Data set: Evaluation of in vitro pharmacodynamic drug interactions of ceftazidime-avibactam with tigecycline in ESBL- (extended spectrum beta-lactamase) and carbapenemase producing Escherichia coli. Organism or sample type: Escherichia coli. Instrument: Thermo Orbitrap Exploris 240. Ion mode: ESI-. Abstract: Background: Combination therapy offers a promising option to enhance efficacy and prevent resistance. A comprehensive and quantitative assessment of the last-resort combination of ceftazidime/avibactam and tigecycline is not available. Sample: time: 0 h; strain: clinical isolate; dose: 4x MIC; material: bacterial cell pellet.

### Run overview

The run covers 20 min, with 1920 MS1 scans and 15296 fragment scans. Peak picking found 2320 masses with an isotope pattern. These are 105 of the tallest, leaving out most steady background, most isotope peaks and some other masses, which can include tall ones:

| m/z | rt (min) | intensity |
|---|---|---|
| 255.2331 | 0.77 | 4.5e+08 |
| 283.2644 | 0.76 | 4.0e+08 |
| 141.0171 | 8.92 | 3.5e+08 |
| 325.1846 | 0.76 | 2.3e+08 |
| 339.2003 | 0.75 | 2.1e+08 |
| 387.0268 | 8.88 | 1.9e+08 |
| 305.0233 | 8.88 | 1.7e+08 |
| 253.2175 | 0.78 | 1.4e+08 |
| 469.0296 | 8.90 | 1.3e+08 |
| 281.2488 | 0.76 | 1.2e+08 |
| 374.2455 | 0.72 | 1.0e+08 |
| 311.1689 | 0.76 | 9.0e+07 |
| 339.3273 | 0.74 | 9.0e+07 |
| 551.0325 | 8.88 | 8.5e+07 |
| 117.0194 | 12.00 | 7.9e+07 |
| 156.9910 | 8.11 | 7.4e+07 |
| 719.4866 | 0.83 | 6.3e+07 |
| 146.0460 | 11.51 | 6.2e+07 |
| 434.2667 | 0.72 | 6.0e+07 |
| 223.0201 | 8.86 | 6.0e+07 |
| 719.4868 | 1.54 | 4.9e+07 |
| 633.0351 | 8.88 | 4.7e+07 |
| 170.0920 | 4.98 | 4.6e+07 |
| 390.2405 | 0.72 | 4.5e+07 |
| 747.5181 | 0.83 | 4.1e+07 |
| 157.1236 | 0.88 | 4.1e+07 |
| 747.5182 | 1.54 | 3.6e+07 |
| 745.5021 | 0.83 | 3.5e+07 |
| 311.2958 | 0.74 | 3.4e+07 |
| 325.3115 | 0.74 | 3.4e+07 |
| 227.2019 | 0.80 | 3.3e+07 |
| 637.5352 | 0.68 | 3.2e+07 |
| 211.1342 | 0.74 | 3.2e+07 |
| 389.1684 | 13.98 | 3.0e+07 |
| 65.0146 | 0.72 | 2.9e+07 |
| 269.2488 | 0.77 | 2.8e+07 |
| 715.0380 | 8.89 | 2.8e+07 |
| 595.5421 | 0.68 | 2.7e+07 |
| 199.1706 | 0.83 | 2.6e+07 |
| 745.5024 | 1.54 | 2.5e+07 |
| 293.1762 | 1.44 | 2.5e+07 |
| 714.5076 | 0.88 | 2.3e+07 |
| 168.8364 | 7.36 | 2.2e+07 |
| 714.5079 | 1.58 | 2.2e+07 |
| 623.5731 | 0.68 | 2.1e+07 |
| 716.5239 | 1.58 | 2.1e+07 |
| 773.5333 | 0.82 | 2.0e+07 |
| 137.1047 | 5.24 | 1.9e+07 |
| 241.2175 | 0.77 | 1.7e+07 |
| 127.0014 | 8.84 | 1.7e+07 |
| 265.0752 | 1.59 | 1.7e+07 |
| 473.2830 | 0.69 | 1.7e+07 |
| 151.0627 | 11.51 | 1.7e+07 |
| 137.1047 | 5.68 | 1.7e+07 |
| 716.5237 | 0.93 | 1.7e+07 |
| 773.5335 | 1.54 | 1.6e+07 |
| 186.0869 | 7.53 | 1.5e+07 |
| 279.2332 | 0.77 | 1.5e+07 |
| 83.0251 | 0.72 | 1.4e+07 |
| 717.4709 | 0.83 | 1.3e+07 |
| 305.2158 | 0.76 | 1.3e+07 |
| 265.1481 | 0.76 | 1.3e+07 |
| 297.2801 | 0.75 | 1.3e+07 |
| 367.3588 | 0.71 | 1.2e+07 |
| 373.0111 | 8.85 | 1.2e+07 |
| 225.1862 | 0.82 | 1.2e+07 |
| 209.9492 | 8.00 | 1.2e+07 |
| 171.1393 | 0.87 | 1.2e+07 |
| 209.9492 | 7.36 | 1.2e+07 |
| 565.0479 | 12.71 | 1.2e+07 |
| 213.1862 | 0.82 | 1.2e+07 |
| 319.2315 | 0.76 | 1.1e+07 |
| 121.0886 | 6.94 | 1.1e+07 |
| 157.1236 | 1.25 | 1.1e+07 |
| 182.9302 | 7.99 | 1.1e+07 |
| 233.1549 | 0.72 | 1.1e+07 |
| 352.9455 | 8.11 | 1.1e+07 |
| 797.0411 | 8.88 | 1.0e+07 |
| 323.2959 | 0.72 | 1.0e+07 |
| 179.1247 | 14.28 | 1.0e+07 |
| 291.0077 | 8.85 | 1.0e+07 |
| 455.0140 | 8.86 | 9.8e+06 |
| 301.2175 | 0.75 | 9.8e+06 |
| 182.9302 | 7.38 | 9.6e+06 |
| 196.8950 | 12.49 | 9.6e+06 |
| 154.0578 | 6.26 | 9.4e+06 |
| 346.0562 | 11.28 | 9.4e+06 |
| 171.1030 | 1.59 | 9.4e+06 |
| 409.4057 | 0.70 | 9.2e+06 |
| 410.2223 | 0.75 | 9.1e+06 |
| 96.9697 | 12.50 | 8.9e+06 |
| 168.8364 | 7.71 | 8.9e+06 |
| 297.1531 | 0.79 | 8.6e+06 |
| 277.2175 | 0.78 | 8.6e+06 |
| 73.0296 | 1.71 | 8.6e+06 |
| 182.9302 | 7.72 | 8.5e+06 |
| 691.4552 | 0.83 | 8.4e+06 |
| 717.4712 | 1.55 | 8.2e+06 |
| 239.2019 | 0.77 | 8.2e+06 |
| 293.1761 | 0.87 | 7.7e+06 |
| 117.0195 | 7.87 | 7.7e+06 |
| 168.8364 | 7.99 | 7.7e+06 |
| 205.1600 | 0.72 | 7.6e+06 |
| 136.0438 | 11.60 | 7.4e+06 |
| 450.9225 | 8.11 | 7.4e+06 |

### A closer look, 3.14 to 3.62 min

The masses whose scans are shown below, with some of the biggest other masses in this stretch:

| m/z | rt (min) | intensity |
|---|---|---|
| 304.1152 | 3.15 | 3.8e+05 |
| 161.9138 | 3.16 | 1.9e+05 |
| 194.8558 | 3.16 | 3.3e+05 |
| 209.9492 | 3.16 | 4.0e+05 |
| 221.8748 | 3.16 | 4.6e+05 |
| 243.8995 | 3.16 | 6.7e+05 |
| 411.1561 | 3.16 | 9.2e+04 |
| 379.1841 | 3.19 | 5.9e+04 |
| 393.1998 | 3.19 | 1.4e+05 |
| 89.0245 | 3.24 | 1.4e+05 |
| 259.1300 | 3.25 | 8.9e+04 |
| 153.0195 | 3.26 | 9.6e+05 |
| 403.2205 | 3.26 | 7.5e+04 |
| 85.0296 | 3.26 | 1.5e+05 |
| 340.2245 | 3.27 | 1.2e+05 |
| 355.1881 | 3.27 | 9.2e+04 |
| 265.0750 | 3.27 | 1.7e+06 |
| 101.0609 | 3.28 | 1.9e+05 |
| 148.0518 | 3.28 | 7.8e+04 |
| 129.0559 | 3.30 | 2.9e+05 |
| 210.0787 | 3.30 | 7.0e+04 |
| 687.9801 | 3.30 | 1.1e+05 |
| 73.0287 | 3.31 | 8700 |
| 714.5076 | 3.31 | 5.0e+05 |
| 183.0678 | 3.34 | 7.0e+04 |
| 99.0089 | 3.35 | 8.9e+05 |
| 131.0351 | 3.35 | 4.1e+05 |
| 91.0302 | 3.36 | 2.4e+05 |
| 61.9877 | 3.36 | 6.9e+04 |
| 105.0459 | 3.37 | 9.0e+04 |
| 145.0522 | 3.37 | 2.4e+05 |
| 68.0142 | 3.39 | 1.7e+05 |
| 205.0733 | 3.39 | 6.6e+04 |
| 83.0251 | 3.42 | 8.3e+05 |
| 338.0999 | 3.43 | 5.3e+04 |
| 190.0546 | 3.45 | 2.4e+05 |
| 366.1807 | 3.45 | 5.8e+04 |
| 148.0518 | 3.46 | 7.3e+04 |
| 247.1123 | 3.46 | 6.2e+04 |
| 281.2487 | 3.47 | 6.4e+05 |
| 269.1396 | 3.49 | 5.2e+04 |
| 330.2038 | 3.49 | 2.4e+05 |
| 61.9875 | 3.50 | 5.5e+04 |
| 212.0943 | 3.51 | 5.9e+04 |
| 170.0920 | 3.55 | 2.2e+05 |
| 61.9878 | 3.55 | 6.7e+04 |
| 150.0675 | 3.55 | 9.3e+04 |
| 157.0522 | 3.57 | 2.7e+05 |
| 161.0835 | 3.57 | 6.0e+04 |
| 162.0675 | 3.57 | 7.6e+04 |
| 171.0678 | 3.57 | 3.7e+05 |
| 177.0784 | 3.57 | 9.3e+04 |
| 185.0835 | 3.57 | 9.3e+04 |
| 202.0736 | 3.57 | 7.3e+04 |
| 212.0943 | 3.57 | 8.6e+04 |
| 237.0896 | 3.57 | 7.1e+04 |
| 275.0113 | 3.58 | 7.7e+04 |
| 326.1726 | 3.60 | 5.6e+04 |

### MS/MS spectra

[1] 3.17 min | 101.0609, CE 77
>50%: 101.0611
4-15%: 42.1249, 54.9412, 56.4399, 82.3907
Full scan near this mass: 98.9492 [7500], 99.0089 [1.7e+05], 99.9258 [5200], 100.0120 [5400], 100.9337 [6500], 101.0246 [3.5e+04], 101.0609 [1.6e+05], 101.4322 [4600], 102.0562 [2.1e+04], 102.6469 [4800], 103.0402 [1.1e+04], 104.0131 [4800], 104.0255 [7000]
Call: Best ion formula, uncertain: C5H9O2-. This scan alone may not settle the call.

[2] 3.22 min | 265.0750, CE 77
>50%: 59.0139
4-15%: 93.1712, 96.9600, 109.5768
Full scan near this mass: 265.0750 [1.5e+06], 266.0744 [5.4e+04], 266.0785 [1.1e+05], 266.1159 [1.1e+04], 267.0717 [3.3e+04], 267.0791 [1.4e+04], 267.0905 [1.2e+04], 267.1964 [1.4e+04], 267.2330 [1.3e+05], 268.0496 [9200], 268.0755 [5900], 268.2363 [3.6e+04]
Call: C10H17O6S-; most likely C10H18O6S as [M-H]-. No structure assigned. This scan alone may not settle the call.
Fragment ions: m/z 59.0139 C2H3O2-; m/z 96.9600 HO4S-

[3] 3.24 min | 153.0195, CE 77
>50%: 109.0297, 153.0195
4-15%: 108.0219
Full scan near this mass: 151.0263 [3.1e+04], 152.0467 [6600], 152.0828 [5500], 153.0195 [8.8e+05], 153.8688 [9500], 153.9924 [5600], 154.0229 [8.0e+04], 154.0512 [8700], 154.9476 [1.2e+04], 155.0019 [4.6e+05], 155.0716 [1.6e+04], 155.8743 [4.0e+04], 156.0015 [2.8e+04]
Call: [M-H]- of C7H6O4; a weak lead is 2,5-dihydroxybenzoic acid, O=C(O)c1cc(O)ccc1O or something close to it.
Fragment ions: m/z 109.0297 C6H5O2-; m/z 153.0195 precursor
Possible structures for C7H6O4 [M-H]- (probability): 2,5-dihydroxybenzoic acid, O=C(O)c1cc(O)ccc1O 41%; 2,4-Dihydroxybenzoic acid, O=C(O)c1ccc(O)cc1O 9%; other 50%

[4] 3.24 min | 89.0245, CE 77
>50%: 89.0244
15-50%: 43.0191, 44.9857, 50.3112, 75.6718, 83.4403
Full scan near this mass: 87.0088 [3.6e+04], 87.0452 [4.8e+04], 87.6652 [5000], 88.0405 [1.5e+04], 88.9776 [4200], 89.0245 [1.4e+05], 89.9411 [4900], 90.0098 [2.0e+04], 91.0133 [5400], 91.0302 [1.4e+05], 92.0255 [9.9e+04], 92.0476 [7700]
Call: Composition C3H5O3-; not identified further. This scan alone may not settle the call.

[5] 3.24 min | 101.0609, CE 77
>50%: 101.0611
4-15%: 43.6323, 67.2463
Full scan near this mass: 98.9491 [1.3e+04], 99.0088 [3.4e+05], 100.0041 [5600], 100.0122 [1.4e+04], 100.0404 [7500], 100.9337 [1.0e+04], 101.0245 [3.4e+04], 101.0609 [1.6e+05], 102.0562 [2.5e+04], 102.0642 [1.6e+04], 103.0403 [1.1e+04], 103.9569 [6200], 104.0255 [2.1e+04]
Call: Composition C5H9O2-; not identified further. This scan alone may not settle the call.

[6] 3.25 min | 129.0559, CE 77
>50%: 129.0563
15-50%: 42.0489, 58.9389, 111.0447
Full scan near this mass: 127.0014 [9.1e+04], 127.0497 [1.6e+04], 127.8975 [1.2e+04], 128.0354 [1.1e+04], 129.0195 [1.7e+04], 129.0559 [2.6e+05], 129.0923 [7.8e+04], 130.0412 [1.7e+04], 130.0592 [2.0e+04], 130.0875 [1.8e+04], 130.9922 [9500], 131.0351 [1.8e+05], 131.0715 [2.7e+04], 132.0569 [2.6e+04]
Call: C6H9O3-; most likely C6H10O3 as [M-H]-. No structure assigned.
Fragment ions: m/z 111.0447 C6H7O2-; m/z 129.0563 precursor

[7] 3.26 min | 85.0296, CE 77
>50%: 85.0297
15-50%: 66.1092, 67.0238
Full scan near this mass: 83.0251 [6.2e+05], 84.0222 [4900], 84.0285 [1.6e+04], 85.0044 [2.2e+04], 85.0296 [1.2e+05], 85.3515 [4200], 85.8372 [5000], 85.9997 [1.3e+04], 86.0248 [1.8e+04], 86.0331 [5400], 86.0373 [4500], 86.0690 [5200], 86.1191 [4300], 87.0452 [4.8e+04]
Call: Best ion formula, uncertain: C4H5O2-. This scan alone may not settle the call.

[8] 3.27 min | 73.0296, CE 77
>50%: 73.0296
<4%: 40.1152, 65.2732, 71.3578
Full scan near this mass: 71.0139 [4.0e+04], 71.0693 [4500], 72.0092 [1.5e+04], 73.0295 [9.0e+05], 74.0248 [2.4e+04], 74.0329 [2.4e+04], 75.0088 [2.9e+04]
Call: Best ion formula, uncertain: C3H5O2-. This scan alone may not settle the call.

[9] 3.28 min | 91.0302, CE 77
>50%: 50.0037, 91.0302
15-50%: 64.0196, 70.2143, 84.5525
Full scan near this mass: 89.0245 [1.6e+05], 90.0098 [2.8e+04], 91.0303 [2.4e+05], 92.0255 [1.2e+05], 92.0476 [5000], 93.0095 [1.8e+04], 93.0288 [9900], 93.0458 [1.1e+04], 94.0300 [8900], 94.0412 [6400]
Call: C5H3N2-; most likely C5H4N2 as [M-H]-. No structure assigned.
Fragment ions: m/z 50.0037 C3N-; m/z 64.0196 C4H2N-; m/z 91.0302 precursor
Possible structures for C5H4N2 [M-H]- (probability): Pyrrole-2-carbonitrile, N#Cc1ccc[nH]1 21%; 1H-pyrrole-3-carbonitrile, N#Cc1cc[nH]c1 7%; pent-2-enedinitrile, N#CC=CCC#N 3%; other 69%

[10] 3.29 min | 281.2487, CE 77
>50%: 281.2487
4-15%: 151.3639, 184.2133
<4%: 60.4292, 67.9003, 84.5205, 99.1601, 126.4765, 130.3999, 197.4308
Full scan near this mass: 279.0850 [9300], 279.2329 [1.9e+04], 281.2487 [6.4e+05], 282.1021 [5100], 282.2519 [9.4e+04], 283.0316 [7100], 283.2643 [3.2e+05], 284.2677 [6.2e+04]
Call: Composition C18H33O2-; not identified further. This scan alone may not settle the call.

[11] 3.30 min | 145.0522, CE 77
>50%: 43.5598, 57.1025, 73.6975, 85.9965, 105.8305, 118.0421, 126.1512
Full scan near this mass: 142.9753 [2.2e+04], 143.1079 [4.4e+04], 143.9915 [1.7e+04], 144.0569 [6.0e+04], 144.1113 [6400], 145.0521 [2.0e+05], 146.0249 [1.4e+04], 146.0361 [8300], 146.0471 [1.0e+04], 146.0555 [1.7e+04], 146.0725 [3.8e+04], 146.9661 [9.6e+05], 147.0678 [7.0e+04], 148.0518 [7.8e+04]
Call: Composition C7H5N4-; not identified further. This scan alone may not settle the call. Much of the strong signal is not assigned to this ion.

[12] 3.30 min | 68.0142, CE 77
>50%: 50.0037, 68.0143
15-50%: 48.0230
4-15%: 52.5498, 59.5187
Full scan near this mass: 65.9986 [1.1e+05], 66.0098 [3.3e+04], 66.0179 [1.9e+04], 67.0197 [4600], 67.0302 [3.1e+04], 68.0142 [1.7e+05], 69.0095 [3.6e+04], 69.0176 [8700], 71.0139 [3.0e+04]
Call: C3H2NO-; most likely C3H3NO as [M-H]-. No structure assigned.
Fragment ions: m/z 50.0037 C3N-; m/z 68.0143 precursor

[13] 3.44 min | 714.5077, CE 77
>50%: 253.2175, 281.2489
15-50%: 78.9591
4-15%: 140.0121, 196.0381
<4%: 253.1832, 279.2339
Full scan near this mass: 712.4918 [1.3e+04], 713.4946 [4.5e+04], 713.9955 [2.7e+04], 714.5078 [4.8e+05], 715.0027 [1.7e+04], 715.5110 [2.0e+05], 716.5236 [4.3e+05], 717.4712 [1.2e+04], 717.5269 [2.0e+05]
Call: [M-H]- of PE 16:1_18:1, C39H74NO8P (rule-based lipid annotation).
Fragment ions: m/z 78.9591 O3P-; m/z 140.0121 C2H7NO4P-; m/z 196.0381 C5H11NO5P-; m/z 253.2175 C16H29O2-; m/z 281.2489 C18H33O2-

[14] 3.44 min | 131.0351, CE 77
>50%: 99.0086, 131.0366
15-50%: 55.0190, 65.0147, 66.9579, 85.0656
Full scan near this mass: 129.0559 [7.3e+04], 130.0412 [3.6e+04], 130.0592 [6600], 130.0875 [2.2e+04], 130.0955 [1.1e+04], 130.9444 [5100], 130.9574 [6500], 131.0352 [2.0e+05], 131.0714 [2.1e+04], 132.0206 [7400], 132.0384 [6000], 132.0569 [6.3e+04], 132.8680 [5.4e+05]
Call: Composition C5H7O4-; not identified further.
Fragment ions: m/z 55.0190 C3H3O-; m/z 99.0086 C4H3O3-; m/z 131.0366 precursor

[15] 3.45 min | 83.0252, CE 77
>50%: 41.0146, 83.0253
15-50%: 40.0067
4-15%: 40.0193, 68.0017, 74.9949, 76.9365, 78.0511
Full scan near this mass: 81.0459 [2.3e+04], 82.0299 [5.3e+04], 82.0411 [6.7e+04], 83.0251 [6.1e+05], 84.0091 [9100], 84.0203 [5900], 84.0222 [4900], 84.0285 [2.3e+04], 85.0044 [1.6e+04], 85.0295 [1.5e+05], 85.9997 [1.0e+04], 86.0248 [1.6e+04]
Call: C3H3N2O-; most likely C3H4N2O as [M-H]-. No structure assigned.
Fragment ions: m/z 40.0193 C2H2N-; m/z 68.0017 C2N2O-•; m/z 83.0253 precursor
Possible structures for C3H4N2O [M-H]- (probability): N-cyanoacetamide, CC(=O)NC#N 43%; other 57%

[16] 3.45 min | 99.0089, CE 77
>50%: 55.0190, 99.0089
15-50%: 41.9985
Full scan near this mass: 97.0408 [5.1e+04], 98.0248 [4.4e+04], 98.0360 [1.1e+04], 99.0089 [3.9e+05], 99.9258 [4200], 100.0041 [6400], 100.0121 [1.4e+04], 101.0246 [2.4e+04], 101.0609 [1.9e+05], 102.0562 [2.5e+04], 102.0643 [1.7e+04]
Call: C4H3O3-; most likely C4H4O3 as [M-H]-. No structure assigned.
Fragment ions: m/z 55.0190 C3H3O-; m/z 99.0089 precursor
Possible structures for C4H4O3 [M-H]- (probability): Succinic anhydride, O=C1CCC(=O)O1 33%; 4-oxobut-3-enoic acid, O=C=CCC(=O)O 5%; 3-methyloxirene-2-carboxylic acid, CC1=C(C(=O)O)O1 4%; 2H-oxete-3-carboxylic acid, O=C(O)C1=COC1 4%; other 54%

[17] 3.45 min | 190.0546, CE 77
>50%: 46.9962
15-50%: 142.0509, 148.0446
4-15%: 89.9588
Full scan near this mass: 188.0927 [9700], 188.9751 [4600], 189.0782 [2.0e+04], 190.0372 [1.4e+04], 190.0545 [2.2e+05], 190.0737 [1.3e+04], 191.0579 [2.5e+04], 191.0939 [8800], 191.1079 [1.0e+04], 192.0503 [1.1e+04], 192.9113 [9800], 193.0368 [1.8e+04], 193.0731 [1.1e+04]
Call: Composition C7H12NO3S-; not identified further.
Fragment ions: m/z 46.9962 CH3S-; m/z 142.0509 C6H8NO3-; m/z 148.0446 C5H10NO2S-

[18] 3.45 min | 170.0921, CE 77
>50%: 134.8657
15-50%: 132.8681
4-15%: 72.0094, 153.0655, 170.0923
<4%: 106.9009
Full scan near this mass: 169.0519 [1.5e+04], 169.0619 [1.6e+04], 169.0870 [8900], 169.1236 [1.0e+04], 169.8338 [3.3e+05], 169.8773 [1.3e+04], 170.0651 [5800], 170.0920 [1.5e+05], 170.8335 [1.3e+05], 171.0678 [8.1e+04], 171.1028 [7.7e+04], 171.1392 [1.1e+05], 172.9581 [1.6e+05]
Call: Formula: undetermined. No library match. The spectrum may be mixed.

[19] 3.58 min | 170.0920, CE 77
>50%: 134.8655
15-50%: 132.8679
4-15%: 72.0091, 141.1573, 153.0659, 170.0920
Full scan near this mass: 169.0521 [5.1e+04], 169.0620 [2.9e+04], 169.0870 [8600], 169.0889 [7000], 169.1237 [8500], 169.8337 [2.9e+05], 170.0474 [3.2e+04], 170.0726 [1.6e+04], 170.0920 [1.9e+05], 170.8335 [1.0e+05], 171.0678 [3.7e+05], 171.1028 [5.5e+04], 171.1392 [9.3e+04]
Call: Formula: undetermined. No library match. The spectrum may be mixed.

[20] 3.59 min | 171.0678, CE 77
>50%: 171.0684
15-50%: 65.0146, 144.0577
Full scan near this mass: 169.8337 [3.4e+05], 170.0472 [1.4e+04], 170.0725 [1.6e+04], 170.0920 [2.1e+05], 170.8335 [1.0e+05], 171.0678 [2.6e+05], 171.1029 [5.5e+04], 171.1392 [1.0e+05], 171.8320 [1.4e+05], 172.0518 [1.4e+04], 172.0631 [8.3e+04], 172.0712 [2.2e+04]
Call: C9H7N4-; most likely C9H8N4 as [M-H]-. No structure assigned. This scan alone may not settle the call. The spectrum may be mixed.
Fragment ions: m/z 65.0146 C3HN2-; m/z 144.0577 C8H6N3-; m/z 171.0684 precursor
Possible structures for C9H8N4 [M-H]- (probability): 2-ethylpropane-1,1,3,3-tetracarbonitrile, CCC(C(C#N)C#N)C(C#N)C#N 28%; 2,2-dimethylpropane-1,1,3,3-tetracarbonitrile, CC(C)(C(C#N)C#N)C(C#N)C#N 20%; 2-amino-4,6-dimethylpyridine-3,5-dicarbonitrile, Cc1nc(N)c(C#N)c(C)c1C#N 8%; 4-amino-2-methylpenta-1,3-diene-1,1,3-tricarbonitrile, CC(N)=C(C#N)C(C)=C(C#N)C#N 3%; other 41%

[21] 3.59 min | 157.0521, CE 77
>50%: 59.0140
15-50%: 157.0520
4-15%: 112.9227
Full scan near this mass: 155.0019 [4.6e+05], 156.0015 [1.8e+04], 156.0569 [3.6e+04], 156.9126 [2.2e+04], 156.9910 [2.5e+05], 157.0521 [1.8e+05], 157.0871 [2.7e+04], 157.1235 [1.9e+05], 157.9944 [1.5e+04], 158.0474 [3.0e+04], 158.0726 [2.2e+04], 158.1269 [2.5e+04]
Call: Composition C8H5N4-; not identified further. This scan alone may not settle the call. Much of the strong signal is not assigned to this ion. The spectrum may be mixed.

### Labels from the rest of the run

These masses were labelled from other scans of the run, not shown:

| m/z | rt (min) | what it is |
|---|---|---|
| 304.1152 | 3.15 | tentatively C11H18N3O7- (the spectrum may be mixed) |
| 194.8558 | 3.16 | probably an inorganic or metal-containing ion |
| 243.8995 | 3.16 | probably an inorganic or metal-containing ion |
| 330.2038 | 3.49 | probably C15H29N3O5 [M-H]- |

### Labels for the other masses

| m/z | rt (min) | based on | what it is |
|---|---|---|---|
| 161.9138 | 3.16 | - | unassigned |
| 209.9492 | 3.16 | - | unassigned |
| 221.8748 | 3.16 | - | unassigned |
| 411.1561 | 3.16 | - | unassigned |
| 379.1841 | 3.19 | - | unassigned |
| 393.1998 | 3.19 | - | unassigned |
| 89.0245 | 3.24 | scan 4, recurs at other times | probably C3H5O3- (perhaps background, or a peak's tail) |
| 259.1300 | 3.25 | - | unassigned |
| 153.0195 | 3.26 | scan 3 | tentatively 2,5-dihydroxybenzoic acid or an isomer, C7H6O4 [M-H]- |
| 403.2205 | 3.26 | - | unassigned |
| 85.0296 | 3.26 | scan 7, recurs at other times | tentatively C4H5O2- (perhaps background, or a peak's tail) |
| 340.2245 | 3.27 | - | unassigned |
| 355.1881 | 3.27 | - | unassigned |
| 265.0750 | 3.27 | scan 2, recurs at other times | probably C10H18O6S [M-H]- (perhaps background, or a peak's tail) |
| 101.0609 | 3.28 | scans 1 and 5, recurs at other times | tentatively C5H9O2- (perhaps background, or a peak's tail) |
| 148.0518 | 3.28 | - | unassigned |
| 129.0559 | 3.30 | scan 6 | probably C6H10O3 [M-H]- |
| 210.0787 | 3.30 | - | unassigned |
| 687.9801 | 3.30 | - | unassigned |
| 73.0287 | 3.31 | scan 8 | tentatively C3H5O2- |
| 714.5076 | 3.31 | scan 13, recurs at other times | PE 16:1_18:1, C39H74NO8P [M-H]- (perhaps background, or a peak's tail) |
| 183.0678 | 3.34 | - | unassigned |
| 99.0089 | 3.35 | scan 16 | probably C4H4O3 [M-H]- |
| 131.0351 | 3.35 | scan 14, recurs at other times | C5H7O4- (perhaps background, or a peak's tail) |
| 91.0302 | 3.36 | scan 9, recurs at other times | probably C5H4N2 [M-H]- (perhaps background, or a peak's tail) |
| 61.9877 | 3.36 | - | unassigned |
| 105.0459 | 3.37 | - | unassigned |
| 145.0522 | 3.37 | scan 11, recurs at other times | probably C7H5N4- (the spectrum may be mixed) (perhaps background, or a peak's tail) |
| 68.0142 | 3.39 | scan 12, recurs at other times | probably C3H3NO [M-H]- (perhaps background, or a peak's tail) |
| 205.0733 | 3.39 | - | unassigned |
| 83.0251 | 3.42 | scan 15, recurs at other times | probably C3H4N2O [M-H]- (perhaps background, or a peak's tail) |
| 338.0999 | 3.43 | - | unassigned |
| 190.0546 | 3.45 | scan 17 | C7H12NO3S- |
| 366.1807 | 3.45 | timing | probably [M+Cl]- of the molecule that gives 330.2038 (C15H29N3O5) |
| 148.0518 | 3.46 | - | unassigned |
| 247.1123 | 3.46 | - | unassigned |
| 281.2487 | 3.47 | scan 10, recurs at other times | probably C18H33O2- (perhaps background, or a peak's tail) |
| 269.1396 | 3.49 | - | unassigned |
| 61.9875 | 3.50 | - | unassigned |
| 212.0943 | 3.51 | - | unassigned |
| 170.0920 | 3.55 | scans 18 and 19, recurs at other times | unassigned (perhaps background, or a peak's tail) |
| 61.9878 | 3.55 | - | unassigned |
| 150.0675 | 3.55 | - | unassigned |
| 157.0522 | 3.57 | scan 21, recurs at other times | probably C8H5N4- (the spectrum may be mixed) (perhaps background, or a peak's tail) |
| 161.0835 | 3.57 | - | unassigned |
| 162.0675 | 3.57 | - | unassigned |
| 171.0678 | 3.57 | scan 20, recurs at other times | probably C9H8N4 [M-H]- (the spectrum may be mixed) (perhaps background, or a peak's tail) |
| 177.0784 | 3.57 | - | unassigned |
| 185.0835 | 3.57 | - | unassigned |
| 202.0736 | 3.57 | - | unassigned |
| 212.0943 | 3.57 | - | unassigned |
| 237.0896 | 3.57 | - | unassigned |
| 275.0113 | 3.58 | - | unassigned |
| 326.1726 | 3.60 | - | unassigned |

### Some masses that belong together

- At 3.49 min, 2 masses probably come from one molecule, C15H29N3O5: 330.2038 [M-H]- and 366.1807 [M+Cl]-.